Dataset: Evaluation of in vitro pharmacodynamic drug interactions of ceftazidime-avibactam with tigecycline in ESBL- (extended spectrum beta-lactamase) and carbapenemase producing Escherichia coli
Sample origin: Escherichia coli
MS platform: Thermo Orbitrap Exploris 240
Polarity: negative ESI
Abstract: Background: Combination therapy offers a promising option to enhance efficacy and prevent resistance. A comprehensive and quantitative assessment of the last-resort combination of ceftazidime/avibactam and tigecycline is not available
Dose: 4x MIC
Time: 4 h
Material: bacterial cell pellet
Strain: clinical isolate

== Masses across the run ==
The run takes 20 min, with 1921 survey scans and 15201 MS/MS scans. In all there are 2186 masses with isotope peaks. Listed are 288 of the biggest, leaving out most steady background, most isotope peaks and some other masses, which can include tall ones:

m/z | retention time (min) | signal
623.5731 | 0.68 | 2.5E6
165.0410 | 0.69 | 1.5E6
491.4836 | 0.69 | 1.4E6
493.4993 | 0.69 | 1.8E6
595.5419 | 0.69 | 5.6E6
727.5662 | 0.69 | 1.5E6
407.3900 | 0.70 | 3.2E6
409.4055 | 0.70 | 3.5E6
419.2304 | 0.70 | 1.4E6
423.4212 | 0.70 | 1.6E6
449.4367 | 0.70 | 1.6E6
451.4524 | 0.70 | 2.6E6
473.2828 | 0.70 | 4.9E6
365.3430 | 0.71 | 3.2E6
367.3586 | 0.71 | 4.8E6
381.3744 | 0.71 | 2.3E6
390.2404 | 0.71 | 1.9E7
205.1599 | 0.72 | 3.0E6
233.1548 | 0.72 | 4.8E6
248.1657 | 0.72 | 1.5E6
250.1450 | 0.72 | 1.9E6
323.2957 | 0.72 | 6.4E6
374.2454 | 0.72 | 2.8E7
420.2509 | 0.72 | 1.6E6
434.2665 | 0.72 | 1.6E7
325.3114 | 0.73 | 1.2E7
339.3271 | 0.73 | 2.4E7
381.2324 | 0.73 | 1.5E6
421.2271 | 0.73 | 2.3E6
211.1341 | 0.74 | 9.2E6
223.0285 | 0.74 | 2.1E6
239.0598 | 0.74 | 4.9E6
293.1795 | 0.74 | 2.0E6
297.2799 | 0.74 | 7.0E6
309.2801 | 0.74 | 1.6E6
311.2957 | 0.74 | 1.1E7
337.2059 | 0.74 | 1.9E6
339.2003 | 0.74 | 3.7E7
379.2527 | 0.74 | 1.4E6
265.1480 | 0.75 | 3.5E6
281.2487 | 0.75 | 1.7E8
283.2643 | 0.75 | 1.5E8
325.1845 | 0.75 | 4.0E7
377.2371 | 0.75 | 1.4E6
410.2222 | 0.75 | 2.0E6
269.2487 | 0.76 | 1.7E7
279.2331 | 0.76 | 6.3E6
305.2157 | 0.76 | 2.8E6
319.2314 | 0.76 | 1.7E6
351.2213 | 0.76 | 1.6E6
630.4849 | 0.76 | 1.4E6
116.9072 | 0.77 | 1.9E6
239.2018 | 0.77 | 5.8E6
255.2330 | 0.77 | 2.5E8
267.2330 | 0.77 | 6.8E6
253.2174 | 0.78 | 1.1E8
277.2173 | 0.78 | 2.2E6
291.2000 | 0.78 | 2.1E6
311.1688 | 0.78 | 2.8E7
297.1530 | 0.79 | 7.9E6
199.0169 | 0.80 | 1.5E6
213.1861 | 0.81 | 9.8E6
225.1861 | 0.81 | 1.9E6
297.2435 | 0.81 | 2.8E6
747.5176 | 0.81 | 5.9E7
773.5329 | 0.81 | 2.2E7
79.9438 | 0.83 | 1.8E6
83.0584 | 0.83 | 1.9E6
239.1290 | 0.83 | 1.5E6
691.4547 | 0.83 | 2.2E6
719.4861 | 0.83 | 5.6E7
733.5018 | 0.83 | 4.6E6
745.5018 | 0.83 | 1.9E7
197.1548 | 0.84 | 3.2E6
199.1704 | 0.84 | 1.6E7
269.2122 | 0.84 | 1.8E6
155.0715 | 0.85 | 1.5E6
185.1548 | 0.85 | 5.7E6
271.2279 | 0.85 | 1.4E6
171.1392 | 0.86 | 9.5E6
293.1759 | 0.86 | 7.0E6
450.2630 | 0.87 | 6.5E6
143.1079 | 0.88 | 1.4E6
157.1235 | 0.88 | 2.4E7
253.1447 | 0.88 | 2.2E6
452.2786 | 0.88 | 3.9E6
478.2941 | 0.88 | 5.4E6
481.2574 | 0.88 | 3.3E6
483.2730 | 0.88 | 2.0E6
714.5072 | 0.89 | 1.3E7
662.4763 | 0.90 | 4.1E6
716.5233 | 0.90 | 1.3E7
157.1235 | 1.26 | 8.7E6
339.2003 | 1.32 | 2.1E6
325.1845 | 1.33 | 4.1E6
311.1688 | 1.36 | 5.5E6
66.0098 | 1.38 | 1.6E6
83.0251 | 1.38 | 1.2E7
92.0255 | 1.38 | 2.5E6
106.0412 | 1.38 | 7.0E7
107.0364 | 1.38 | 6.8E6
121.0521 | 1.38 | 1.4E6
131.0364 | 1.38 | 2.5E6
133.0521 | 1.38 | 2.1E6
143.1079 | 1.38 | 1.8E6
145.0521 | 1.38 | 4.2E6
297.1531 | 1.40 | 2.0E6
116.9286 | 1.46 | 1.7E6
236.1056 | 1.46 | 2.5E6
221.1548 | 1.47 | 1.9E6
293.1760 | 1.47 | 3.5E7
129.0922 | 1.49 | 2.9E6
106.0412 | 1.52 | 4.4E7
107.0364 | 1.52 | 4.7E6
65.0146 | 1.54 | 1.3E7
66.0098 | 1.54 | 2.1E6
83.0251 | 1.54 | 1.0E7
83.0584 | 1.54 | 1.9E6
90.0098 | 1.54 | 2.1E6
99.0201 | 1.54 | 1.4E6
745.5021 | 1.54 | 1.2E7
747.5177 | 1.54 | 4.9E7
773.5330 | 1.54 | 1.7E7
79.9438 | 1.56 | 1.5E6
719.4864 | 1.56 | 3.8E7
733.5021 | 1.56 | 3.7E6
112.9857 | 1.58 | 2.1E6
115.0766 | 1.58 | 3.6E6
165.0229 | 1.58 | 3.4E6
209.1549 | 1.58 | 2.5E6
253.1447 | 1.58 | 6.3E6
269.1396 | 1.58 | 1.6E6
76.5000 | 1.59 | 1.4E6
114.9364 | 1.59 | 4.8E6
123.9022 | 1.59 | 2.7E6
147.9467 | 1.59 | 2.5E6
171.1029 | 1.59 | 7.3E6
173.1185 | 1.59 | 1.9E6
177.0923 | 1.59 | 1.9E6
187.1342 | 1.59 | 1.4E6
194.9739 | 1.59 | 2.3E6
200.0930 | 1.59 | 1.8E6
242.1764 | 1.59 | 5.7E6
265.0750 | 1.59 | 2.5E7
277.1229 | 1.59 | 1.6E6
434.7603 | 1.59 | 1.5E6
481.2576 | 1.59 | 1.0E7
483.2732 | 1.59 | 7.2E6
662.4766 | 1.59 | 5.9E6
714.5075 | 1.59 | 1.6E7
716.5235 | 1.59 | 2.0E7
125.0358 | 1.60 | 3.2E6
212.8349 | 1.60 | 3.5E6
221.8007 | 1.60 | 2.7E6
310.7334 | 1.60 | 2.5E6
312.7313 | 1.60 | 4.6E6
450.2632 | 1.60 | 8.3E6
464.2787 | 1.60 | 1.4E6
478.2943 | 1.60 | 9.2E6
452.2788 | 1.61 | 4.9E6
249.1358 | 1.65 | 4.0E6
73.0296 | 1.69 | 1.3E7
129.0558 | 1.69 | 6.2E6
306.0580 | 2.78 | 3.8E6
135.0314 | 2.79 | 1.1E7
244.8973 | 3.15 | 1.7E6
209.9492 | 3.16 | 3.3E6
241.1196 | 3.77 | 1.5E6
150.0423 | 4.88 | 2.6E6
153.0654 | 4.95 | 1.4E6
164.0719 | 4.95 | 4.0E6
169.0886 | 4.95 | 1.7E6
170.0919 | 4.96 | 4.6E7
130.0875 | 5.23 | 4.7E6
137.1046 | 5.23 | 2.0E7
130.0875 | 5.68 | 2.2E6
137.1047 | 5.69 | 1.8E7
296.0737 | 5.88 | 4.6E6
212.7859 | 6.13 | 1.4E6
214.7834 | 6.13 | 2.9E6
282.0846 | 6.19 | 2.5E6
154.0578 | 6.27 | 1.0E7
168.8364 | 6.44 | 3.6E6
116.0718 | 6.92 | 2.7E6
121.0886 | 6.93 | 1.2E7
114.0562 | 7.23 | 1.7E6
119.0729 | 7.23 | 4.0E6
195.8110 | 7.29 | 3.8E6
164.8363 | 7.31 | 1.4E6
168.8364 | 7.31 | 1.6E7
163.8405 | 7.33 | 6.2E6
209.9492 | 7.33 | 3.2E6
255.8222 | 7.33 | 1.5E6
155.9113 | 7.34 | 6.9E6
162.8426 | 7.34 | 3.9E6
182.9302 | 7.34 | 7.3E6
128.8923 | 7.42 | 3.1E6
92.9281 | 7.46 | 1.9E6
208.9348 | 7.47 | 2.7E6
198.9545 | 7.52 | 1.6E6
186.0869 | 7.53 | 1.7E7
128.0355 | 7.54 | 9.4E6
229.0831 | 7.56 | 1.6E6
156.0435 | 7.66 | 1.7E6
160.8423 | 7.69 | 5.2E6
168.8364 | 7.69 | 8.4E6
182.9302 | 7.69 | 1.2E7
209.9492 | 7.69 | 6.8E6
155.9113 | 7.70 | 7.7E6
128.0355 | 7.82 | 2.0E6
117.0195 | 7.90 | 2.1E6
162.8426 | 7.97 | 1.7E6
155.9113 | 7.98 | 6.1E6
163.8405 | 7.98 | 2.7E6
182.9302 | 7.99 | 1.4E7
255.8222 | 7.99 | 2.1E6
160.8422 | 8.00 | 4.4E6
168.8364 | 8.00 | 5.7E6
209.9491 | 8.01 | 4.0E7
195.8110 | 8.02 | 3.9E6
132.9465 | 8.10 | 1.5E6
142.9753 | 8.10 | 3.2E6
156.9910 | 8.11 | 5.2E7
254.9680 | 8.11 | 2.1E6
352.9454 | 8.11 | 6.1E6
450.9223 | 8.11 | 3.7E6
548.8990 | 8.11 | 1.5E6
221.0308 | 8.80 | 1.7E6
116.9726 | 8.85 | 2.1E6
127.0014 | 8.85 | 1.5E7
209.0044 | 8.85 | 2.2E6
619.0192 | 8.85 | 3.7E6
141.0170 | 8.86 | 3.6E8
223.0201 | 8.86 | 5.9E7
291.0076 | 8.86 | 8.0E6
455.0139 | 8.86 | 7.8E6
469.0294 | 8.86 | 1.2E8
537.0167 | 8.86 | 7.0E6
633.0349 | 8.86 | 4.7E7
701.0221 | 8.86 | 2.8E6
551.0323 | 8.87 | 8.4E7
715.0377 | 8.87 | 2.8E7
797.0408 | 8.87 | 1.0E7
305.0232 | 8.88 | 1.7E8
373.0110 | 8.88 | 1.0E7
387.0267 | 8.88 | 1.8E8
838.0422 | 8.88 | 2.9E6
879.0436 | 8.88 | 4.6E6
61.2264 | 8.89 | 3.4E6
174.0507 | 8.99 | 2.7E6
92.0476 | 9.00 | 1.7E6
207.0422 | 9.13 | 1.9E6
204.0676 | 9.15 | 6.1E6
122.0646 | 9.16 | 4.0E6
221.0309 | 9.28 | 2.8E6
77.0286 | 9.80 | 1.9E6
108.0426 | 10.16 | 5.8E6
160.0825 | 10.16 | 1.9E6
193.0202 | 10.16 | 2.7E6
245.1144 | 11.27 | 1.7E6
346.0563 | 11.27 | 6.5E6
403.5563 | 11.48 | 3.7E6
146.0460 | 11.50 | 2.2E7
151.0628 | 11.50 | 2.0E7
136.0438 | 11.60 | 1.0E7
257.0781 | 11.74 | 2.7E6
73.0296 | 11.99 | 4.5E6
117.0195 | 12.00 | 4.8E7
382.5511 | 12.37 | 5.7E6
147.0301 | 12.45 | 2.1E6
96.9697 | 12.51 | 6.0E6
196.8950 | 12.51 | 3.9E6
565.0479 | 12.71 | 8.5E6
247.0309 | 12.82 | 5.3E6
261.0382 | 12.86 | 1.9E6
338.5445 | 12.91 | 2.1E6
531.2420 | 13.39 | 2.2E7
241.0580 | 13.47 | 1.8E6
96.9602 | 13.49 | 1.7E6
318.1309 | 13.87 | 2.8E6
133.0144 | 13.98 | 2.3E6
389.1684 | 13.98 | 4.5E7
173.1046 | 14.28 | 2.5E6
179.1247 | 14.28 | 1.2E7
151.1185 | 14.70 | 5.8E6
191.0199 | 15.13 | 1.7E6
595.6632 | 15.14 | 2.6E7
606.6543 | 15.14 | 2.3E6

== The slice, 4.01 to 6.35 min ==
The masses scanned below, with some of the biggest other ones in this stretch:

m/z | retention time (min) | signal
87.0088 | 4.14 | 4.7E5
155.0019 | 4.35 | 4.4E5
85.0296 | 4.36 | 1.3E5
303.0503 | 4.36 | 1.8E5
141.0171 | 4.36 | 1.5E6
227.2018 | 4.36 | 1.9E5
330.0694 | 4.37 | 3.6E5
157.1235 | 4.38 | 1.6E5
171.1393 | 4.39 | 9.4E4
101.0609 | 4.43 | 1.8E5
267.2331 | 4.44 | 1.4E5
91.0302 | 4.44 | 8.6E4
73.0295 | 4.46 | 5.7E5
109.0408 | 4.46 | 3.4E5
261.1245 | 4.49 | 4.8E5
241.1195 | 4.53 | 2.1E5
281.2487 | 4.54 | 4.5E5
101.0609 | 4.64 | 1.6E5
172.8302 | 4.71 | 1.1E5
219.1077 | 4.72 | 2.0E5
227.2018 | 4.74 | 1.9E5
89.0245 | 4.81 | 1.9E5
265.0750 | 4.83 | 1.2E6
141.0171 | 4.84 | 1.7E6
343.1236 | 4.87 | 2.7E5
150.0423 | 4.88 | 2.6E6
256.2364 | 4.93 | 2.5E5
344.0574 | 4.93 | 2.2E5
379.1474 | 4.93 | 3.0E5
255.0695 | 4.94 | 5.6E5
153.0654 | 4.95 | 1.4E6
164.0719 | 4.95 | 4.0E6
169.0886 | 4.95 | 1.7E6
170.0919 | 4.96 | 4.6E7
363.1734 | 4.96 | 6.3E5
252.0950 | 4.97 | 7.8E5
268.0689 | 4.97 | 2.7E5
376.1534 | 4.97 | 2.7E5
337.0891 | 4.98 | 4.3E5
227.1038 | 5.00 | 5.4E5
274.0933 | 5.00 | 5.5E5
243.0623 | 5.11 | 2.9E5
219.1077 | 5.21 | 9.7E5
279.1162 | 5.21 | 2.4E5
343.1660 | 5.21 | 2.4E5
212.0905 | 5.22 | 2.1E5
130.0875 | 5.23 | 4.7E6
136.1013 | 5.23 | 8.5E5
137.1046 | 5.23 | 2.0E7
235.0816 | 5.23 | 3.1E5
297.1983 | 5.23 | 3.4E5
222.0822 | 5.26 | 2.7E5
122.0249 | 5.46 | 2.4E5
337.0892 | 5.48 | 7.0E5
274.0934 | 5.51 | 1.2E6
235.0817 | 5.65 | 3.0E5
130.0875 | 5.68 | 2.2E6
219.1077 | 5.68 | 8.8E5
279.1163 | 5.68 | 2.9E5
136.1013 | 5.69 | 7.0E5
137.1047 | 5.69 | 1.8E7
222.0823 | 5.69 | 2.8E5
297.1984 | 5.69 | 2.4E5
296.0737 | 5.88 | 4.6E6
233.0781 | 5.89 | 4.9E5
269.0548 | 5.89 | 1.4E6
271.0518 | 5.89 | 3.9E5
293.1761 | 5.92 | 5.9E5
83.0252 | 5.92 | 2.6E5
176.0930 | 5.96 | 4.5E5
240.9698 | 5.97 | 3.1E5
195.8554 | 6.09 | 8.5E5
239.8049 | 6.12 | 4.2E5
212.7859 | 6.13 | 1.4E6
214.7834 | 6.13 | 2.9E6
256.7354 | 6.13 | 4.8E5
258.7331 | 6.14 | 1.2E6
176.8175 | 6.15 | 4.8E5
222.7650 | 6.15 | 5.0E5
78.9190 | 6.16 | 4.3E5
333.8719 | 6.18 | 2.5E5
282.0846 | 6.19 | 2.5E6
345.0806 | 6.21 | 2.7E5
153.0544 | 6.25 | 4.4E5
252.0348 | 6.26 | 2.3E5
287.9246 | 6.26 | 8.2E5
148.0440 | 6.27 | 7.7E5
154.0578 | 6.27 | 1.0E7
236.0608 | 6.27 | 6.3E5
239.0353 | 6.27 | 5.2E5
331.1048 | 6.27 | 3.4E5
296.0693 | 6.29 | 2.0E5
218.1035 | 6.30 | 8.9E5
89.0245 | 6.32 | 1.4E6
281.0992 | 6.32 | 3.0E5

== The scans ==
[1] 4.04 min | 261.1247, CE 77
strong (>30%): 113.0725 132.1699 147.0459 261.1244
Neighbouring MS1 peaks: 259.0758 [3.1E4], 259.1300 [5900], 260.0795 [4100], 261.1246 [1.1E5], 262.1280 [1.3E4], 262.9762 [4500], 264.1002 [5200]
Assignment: Tentative composition C14H17N2O3-. (p = 0.74). Class: Carboxylic acids and derivatives.
Peak assignments:
  261.1244 C14H17N2O3- precursor
  147.0459 C9H7O2-
  113.0725 C5H9N2O-

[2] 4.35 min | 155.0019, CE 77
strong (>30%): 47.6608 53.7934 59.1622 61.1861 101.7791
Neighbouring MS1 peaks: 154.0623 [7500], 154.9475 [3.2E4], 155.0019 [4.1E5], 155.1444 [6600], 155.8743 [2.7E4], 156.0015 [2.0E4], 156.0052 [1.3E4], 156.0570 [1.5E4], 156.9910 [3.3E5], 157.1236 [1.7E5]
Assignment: Tentative composition C3H7O5S-. This scan alone may not settle the call. Some main peaks are unassigned, so the spectrum may be mixed.

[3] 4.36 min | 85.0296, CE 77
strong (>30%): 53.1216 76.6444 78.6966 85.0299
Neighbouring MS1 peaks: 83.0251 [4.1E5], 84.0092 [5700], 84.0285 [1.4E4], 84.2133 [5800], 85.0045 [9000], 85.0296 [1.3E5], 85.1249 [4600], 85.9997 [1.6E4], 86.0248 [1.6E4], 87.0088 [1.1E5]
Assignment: The ion is C4H5O2-. This scan alone may not settle the call.

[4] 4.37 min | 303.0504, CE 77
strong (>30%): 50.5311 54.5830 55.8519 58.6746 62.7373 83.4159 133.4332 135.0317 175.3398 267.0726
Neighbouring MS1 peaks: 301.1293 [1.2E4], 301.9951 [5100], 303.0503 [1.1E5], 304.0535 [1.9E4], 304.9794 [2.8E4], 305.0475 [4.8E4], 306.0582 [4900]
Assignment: [M+Cl]- of C10H12N4O5, probably Inosine, O=c1nc[nH]c2c1ncn2C1OC(CO)C(O)C1O. Some main peaks are unassigned, so the spectrum may be mixed.

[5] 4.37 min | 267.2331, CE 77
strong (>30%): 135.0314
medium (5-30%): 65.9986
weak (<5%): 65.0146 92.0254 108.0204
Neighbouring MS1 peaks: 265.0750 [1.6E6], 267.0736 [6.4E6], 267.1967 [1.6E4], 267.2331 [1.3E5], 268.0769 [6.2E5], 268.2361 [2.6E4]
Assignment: Tentative composition C17H31O2-. Some main peaks are unassigned, so the spectrum may be mixed. The spectrum may be mixed.

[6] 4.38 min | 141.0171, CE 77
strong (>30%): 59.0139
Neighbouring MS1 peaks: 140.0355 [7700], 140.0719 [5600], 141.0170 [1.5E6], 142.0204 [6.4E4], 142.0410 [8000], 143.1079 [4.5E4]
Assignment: Tentative composition C4H6NaO4-. This ion alone may not settle the call. (p = 0.88).
Peak assignments:
  59.0139 C2H3O2- loss of C2H3NaO2

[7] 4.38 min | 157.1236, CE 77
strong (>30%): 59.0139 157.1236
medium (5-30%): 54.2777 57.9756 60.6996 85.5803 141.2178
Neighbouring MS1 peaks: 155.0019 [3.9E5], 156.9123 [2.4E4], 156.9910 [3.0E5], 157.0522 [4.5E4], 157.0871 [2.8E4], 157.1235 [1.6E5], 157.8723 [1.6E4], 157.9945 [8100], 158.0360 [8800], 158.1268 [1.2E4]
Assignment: C9H17O2-; most likely C9H18O2 as [M-H]-. No structure assigned. (p = 0.75) The spectrum may be mixed.
Peak assignments:
  157.1236 C9H17O2- precursor
  59.0139 C2H3O2- loss of C7H14

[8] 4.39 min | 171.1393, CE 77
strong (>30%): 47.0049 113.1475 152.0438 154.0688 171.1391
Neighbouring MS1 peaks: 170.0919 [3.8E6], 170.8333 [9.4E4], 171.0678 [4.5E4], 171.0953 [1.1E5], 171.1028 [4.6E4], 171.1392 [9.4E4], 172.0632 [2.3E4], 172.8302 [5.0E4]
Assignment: The ion is C10H19O2-. Some main peaks are unassigned, so the spectrum may be mixed. The spectrum may be mixed.

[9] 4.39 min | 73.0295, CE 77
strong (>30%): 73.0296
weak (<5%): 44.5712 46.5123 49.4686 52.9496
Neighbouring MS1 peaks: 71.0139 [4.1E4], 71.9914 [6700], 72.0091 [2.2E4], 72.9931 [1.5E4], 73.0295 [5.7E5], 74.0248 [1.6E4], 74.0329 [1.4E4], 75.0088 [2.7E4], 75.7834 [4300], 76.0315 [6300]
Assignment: The ion is C3H5O2-. This scan alone may not settle the call.

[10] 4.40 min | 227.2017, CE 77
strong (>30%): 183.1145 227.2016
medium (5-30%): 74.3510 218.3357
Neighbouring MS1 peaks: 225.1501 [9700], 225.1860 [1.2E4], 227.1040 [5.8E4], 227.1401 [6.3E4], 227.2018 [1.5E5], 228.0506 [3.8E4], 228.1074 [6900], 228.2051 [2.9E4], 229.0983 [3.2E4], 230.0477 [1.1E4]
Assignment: The ion is C14H27O2-. This scan alone may not settle the call.

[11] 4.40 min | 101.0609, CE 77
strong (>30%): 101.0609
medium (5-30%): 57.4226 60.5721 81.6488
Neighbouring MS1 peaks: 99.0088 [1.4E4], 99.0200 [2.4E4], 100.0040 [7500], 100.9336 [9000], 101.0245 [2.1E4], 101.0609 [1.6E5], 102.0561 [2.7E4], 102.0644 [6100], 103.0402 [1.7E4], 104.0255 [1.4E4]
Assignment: Tentative composition C5H9O2-. This scan alone may not settle the call.

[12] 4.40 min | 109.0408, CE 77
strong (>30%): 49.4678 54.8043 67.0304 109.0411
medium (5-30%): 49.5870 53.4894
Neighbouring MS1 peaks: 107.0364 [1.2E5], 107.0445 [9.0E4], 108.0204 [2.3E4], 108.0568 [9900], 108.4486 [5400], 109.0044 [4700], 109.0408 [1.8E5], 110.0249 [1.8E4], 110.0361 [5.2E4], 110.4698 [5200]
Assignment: The ion is C5H5N2O-. This scan alone may not settle the call.

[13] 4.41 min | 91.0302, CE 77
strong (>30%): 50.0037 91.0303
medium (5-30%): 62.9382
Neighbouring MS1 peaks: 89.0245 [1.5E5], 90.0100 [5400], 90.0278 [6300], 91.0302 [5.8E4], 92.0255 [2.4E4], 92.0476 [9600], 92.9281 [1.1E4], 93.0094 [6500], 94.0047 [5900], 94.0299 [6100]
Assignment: C5H3N2-; most likely C5H4N2 as [M-H]-. No structure assigned. This scan alone may not settle the call. (p = 0.89).
Peak assignments:
  91.0303 C5H3N2- precursor
  50.0037 C3N- loss of C2H3N
Possible structures for C5H4N2 [M-H]- (probability):
  Pyrrole-2-carbonitrile, N#Cc1ccc[nH]1, p=39%
  1H-pyrrole-3-carbonitrile, N#Cc1cc[nH]c1, p=7%
  4-isocyanobuta-1,3-dien-1-imine, [C-]#[N+]C=CC=C=N, p=4%
  something else, p=50%

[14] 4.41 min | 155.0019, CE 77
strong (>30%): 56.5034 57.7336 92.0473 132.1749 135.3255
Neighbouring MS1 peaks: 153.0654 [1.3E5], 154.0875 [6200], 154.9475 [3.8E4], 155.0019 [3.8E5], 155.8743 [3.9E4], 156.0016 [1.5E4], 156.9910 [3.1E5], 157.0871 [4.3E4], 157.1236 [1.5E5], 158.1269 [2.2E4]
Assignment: Tentative composition C3H7O5S-. This scan alone may not settle the call. Some main peaks are unassigned, so the spectrum may be mixed.

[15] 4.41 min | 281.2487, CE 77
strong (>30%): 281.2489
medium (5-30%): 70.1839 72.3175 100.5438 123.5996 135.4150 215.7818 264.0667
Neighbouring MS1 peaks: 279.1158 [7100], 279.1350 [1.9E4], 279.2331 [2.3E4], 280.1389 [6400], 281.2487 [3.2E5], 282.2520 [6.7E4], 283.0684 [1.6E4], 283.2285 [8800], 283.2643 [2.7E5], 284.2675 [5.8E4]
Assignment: The ion is C18H33O2-. This scan alone may not settle the call.

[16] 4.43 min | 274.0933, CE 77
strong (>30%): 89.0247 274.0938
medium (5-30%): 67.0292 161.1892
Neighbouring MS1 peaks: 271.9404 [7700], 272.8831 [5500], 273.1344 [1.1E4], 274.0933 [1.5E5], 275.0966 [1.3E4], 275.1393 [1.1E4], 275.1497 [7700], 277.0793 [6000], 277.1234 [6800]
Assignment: C11H16NO7-; most likely C11H17NO7 as [M-H]-. No structure assigned. (p = 0.85).
Peak assignments:
  274.0938 C11H16NO7- precursor
  89.0247 C3H5O3-
Possible structures for C11H17NO7 [M-H]- (probability):
  CC(O)=NC1C2OCC(O2)C(O)C1OC(C)C(=O)O, p=48%
  CC(=O)NC1C2COC(O2)C(O)C1OC(C)C(=O)O, p=5%
  something else, p=47%

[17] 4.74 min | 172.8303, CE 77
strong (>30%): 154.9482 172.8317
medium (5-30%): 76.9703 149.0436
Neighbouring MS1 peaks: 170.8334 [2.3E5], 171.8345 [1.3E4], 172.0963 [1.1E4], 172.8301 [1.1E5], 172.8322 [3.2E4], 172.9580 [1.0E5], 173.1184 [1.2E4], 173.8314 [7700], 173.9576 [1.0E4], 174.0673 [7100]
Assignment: Likely inorganic or metal-containing ion. This scan alone may not settle the call. (p = 0.78) The spectrum may be mixed.

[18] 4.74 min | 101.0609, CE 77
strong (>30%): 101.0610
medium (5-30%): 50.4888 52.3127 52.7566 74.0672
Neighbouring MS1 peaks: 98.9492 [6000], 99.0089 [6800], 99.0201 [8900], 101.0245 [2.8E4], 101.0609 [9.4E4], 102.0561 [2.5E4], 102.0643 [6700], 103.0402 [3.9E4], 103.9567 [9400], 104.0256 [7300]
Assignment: Tentative composition C5H9O2-. This scan alone may not settle the call.

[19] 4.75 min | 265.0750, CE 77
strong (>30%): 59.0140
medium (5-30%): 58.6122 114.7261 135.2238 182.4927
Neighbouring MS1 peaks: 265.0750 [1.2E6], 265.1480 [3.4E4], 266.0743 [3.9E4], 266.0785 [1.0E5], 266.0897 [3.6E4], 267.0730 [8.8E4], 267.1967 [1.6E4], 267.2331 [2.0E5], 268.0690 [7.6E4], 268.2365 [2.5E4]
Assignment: C10H17O6S-; most likely C10H18O6S as [M-H]-. No structure assigned. This scan alone may not settle the call. (p = 0.72).
Peak assignments:
  59.0140 C2H3O2-

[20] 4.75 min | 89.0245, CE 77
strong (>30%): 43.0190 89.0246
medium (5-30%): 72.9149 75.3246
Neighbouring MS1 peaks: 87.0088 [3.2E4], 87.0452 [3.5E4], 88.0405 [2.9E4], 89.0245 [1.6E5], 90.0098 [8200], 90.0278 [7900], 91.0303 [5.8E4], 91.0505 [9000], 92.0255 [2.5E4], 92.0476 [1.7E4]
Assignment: The ion is C3H5O3-. This scan alone may not settle the call. (p = 0.98).
Peak assignments:
  89.0246 C3H5O3- precursor
  43.0190 C2H3O- loss of CH2O2

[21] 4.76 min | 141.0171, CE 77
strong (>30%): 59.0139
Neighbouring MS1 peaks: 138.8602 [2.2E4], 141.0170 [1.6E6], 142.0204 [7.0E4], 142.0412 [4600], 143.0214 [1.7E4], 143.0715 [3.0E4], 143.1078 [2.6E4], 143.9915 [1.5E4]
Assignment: Tentative composition C4H6NaO4-. This ion alone may not settle the call. (p = 0.88).
Peak assignments:
  59.0139 C2H3O2- loss of C2H3NaO2

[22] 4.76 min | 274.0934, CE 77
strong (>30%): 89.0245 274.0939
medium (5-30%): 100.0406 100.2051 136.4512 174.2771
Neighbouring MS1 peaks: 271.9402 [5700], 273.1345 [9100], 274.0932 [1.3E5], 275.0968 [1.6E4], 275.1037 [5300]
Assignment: C11H16NO7-; most likely C11H17NO7 as [M-H]-. No structure assigned. (p = 0.86).
Peak assignments:
  274.0939 C11H16NO7- precursor
  100.0406 C4H6NO2-
  89.0245 C3H5O3-
Possible structures for C11H17NO7 [M-H]- (probability):
  CC(O)=NC1C2OCC(O2)C(O)C1OC(C)C(=O)O, p=22%
  CC(=O)NC1C2COC(O2)C(O)C1OC(C)C(=O)O, p=3%
  something else, p=75%

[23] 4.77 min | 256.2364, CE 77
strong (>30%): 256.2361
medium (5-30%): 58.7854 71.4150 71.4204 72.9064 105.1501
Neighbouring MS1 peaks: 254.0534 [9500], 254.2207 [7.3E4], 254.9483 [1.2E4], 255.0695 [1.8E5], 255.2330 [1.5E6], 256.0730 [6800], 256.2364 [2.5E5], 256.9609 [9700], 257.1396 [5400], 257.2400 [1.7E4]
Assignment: The ion is C16H31O2-. What was isolated is the M+1 isotope of that ion.

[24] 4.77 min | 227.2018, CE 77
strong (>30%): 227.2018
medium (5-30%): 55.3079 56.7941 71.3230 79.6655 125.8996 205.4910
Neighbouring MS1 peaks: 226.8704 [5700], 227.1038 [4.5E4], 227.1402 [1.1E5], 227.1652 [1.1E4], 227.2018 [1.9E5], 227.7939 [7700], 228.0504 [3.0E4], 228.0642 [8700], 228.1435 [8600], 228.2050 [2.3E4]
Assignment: Tentative composition C14H27O2-. This scan alone may not settle the call.

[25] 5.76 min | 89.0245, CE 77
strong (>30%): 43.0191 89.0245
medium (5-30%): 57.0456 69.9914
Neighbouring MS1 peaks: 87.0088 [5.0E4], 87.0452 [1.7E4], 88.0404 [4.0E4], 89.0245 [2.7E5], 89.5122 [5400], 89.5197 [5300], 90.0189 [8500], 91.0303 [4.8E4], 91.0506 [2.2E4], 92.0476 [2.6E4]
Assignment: The ion is C3H5O3-. (p = 1.00).
Peak assignments:
  89.0245 C3H5O3- precursor
  43.0191 C2H3O- loss of CH2O2

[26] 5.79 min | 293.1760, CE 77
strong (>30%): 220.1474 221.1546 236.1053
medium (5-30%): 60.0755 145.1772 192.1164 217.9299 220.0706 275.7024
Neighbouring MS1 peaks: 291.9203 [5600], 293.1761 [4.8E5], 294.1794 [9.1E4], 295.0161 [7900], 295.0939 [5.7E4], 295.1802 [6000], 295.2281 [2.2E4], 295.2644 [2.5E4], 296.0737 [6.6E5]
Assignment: The ion is best explained as C17H25O4-.
Peak assignments:
  236.1053 C13H16O4-•
  221.1546 C14H21O2- loss of C3H4O2
  220.1474 C14H20O2-•

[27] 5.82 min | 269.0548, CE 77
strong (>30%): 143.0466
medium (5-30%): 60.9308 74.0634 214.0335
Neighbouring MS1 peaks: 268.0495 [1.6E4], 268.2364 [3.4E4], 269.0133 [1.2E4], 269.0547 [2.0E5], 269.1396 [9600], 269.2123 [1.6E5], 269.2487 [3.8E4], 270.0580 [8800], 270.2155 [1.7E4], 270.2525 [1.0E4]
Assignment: The ion is C8H14ClN2O6-. This ion alone may not settle the call. (p = 0.94).
Peak assignments:
  143.0466 C5H7N2O3-

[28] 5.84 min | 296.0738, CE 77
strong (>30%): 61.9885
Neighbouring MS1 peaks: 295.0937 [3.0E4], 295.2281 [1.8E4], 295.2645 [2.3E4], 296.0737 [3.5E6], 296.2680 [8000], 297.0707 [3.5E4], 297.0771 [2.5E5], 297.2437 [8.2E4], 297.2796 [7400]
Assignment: Appears at about the same time as scan 27, and the two masses fit one molecule, C8H14N2O6, as [M+Cl]- there and [M+NO3]- here. So this ion is probably C8H14N3O9-.

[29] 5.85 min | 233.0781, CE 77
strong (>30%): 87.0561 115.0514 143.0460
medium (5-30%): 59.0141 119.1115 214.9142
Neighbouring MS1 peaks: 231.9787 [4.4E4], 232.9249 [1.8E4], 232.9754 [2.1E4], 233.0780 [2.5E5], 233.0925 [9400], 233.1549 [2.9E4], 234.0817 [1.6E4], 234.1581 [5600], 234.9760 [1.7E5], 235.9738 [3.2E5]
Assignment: Elutes with scan 27, and together they fit one molecule, C8H14N2O6, as [M+Cl]- there and [M-H]- here. The ion is then C8H13N2O6-.
Peak assignments:
  143.0460 C5H7N2O3- loss of C3H6O3
  115.0514 C4H7N2O2-
  87.0561 C3H7N2O-
  59.0141 C2H3O2-

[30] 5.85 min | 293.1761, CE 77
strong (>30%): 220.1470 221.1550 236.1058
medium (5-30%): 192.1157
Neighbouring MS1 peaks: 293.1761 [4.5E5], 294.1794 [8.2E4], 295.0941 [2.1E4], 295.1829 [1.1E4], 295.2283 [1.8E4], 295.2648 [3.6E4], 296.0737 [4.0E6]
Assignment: C17H25O4-; most likely C17H26O4 as [M-H]-. No structure assigned. (p = 0.98).
Peak assignments:
  236.1058 C13H16O4-•
  221.1550 C14H21O2- loss of C3H4O2
  220.1470 C14H20O2-•
Possible structures for C17H26O4 [M-H]- (probability):
  CC(C)(C)C1=CC(O)(CCC(=O)O)C=C(C(C)(C)C)C1=O, p=36%
  CCOC(=O)C1=CC(O)(C(C)(C)C)C(=O)C(C(C)(C)C)=C1, p=4%
  (3,5-ditert-butyl-4-hydroxyphenyl) 3-hydroxypropanoate, CC(C)(C)c1cc(OC(=O)CCO)cc(C(C)(C)C)c1O, p=4%
  something else, p=56%

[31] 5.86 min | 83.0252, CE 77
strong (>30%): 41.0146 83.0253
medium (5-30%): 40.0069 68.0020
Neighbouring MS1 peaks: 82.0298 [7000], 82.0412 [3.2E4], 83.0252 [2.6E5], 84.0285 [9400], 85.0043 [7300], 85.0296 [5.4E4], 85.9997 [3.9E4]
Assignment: C3H3N2O-; most likely C3H4N2O as [M-H]-. No structure assigned. (p = 0.99).
Peak assignments:
  83.0253 C3H3N2O- precursor
  68.0020 C2N2O-•
Possible structures for C3H4N2O [M-H]- (probability):
  N-cyanoacetamide, CC(=O)NC#N, p=43%
  something else, p=57%

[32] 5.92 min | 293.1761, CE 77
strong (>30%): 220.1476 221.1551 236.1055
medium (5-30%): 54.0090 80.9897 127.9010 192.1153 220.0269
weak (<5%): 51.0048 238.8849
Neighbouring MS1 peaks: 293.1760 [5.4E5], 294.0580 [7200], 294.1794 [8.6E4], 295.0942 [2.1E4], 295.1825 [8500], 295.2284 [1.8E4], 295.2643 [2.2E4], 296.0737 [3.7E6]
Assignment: The ion is best explained as C17H25O4-.
Peak assignments:
  236.1055 C13H16O4-•
  221.1551 C14H21O2- loss of C3H4O2
  220.1476 C14H20O2-•

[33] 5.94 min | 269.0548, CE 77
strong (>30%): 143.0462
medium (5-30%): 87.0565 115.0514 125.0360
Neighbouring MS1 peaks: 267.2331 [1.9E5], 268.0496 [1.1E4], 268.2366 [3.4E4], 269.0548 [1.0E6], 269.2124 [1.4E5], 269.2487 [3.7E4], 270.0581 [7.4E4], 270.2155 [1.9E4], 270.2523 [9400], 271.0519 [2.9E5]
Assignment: C8H14ClN2O6-; most likely C8H14N2O6 as [M+Cl]-. No structure assigned. (p = 0.96).
Peak assignments:
  143.0462 C5H7N2O3-
  125.0360 C5H5N2O2-
  115.0514 C4H7N2O2-
  87.0565 C3H7N2O-
Possible structures for C8H14N2O6 [M+Cl]- (probability):
  O=CNCC(=O)NC1OC(CO)C(O)C1O, p=25%
  O=CNCC(=O)NC1OCC(O)C(O)C1O (in silico), p=10%
  NC(=O)CN(C=O)C1OC(CO)C(O)C1O, p=6%
  something else, p=59%

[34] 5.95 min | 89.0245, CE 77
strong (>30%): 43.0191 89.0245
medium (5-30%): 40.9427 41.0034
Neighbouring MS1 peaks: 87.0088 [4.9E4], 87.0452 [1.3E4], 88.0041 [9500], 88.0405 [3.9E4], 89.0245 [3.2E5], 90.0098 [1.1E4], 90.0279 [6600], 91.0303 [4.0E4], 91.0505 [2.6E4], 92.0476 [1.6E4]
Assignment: The ion is C3H5O3-. (p = 1.00).
Peak assignments:
  89.0245 C3H5O3- precursor
  43.0191 C2H3O- loss of CH2O2
  41.0034 C2HO- loss of CH4O2

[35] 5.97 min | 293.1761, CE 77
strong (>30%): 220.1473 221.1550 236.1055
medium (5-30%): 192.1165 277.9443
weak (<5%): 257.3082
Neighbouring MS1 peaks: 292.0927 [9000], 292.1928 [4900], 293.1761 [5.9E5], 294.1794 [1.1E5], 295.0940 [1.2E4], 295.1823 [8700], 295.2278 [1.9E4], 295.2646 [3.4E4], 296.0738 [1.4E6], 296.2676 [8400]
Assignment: Level 4: C17H25O4-.
Peak assignments:
  236.1055 C13H16O4-•
  221.1550 C14H21O2- loss of C3H4O2
  220.1473 C14H20O2-•

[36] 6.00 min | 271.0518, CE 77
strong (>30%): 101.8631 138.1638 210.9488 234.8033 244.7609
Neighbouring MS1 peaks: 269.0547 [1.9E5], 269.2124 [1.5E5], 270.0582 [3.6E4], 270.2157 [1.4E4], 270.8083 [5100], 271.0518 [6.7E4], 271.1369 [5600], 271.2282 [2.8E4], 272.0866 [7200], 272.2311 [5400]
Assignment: Tentative composition C8H14ClN2O6-. What was isolated is the M+2 isotope of that ion.

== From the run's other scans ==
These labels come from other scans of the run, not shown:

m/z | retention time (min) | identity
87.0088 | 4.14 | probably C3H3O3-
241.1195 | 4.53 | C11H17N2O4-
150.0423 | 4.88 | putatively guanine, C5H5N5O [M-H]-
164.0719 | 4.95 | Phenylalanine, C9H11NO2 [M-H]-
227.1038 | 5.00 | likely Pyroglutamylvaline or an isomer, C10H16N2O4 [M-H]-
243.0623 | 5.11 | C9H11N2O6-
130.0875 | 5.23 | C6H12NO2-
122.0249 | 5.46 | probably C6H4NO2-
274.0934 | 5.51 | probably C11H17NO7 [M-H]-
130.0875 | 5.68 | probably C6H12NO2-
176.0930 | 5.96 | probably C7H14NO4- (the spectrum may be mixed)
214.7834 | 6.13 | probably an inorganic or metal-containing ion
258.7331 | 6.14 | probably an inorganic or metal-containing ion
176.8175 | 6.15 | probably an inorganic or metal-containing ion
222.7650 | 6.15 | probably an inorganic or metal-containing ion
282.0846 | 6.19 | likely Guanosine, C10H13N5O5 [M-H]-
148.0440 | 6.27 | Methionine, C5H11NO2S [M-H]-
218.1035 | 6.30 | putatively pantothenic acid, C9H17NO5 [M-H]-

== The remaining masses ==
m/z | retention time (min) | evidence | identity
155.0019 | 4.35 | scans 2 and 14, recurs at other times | tentatively C3H7O5S- (the spectrum may be mixed) (perhaps background, or a peak's tail)
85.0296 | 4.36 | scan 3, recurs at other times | probably C4H5O2- (perhaps background, or a peak's tail)
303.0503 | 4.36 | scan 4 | likely Inosine, C10H12N4O5 [M+Cl]- (the spectrum may be mixed)
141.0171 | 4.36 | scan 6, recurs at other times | tentatively C4H6NaO4- (perhaps background, or a peak's tail)
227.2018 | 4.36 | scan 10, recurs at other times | probably C14H27O2- (perhaps background, or a peak's tail)
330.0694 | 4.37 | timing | probably [M+NO3]- of the molecule that gives 303.0503 (likely Inosine)
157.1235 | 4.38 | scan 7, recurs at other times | probably C9H18O2 [M-H]- (the spectrum may be mixed) (perhaps background, or a peak's tail)
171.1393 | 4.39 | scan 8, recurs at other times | probably C10H19O2- (the spectrum may be mixed) (perhaps background, or a peak's tail)
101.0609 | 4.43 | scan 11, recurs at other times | tentatively C5H9O2- (perhaps background, or a peak's tail)
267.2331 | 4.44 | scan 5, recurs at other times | tentatively C17H31O2- (the spectrum may be mixed) (perhaps background, or a peak's tail)
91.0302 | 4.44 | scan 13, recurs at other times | probably C5H4N2 [M-H]- (perhaps background, or a peak's tail)
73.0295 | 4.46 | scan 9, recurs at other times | probably C3H5O2- (perhaps background, or a peak's tail)
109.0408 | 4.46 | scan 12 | probably C5H5N2O-
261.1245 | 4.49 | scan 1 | tentatively C14H17N2O3-
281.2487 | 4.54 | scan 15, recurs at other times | probably C18H33O2- (perhaps background, or a peak's tail)
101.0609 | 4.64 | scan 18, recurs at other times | tentatively C5H9O2- (perhaps background, or a peak's tail)
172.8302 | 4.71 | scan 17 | probably an inorganic or metal-containing ion
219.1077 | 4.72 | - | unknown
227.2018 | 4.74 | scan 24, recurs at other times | tentatively C14H27O2- (perhaps background, or a peak's tail)
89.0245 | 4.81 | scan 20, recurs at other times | probably C3H5O3- (perhaps background, or a peak's tail)
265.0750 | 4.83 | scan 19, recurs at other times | probably C10H18O6S [M-H]- (perhaps background, or a peak's tail)
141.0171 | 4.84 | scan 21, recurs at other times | tentatively C4H6NaO4- (perhaps background, or a peak's tail)
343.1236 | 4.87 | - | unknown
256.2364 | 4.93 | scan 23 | perhaps an isotope peak of C16H31O2-
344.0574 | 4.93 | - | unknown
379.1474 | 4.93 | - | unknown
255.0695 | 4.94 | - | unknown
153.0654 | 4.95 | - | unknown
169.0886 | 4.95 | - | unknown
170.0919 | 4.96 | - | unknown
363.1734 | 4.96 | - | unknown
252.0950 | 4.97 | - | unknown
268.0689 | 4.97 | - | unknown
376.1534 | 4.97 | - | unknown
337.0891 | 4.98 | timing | probably [M+NO3]- of the molecule that gives 274.0933 (C11H17NO7)
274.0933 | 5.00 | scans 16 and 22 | probably C11H17NO7 [M-H]-
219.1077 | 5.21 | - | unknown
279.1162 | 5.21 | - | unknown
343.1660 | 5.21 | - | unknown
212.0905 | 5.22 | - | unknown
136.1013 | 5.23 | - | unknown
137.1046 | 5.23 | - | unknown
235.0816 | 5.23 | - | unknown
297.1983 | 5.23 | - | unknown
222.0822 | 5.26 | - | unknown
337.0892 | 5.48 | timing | probably [M+NO3]- of the molecule that gives 274.0934 (C11H17NO7)
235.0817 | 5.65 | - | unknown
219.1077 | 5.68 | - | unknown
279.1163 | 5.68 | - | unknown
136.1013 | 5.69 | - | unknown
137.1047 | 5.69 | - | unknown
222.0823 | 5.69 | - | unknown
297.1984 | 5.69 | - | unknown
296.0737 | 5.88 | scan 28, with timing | probably [M+NO3]- of the molecule that gives 269.0548 (C8H14N2O6)
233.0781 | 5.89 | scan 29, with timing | probably [M-H]- of the molecule that gives 269.0548 (C8H14N2O6)
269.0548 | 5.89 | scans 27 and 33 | probably C8H14N2O6 [M+Cl]-
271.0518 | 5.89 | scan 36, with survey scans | probably an isotope peak of 269.0548
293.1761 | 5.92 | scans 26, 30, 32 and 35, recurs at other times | probably C17H26O4 [M-H]- (perhaps background, or a peak's tail)
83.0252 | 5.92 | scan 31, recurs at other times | probably C3H4N2O [M-H]- (perhaps background, or a peak's tail)
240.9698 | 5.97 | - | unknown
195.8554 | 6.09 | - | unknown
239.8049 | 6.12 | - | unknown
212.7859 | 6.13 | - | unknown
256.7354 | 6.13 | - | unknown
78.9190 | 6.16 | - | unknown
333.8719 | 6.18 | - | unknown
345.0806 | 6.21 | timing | probably [M+NO3]- of the molecule that gives 282.0846 (likely Guanosine)
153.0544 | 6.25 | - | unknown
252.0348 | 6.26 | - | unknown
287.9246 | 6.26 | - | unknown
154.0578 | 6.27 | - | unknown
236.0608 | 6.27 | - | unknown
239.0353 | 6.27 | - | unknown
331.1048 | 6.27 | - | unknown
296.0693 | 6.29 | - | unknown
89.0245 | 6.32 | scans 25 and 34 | C3H5O3-
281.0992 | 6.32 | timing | probably [M+NO3]- of the molecule that gives 218.1035 (putatively pantothenic acid)

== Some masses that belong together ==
- At 4.36 min, 2 masses probably come from one molecule, likely Inosine (C10H12N4O5): 303.0503 [M+Cl]- and 330.0694 [M+NO3]-.
- At 5.00 min, 2 masses probably come from one molecule, C11H17NO7: 274.0933 [M-H]- and 337.0891 [M+NO3]-.
- At 5.51 min, 2 masses probably come from one molecule, C11H17NO7: 274.0934 [M-H]- and 337.0892 [M+NO3]-.
- At 5.89 min, 3 masses probably come from one molecule, C8H14N2O6: 269.0548 [M+Cl]-, 233.0781 [M-H]- and 296.0737 [M+NO3]-.
- At 6.19 min, 2 masses probably come from one molecule, likely Guanosine (C10H13N5O5): 282.0846 [M-H]- and 345.0806 [M+NO3]-.
- At 6.30 min, 2 masses probably come from one molecule, putatively pantothenic acid (C9H17NO5): 218.1035 [M-H]- and 281.0992 [M+NO3]-.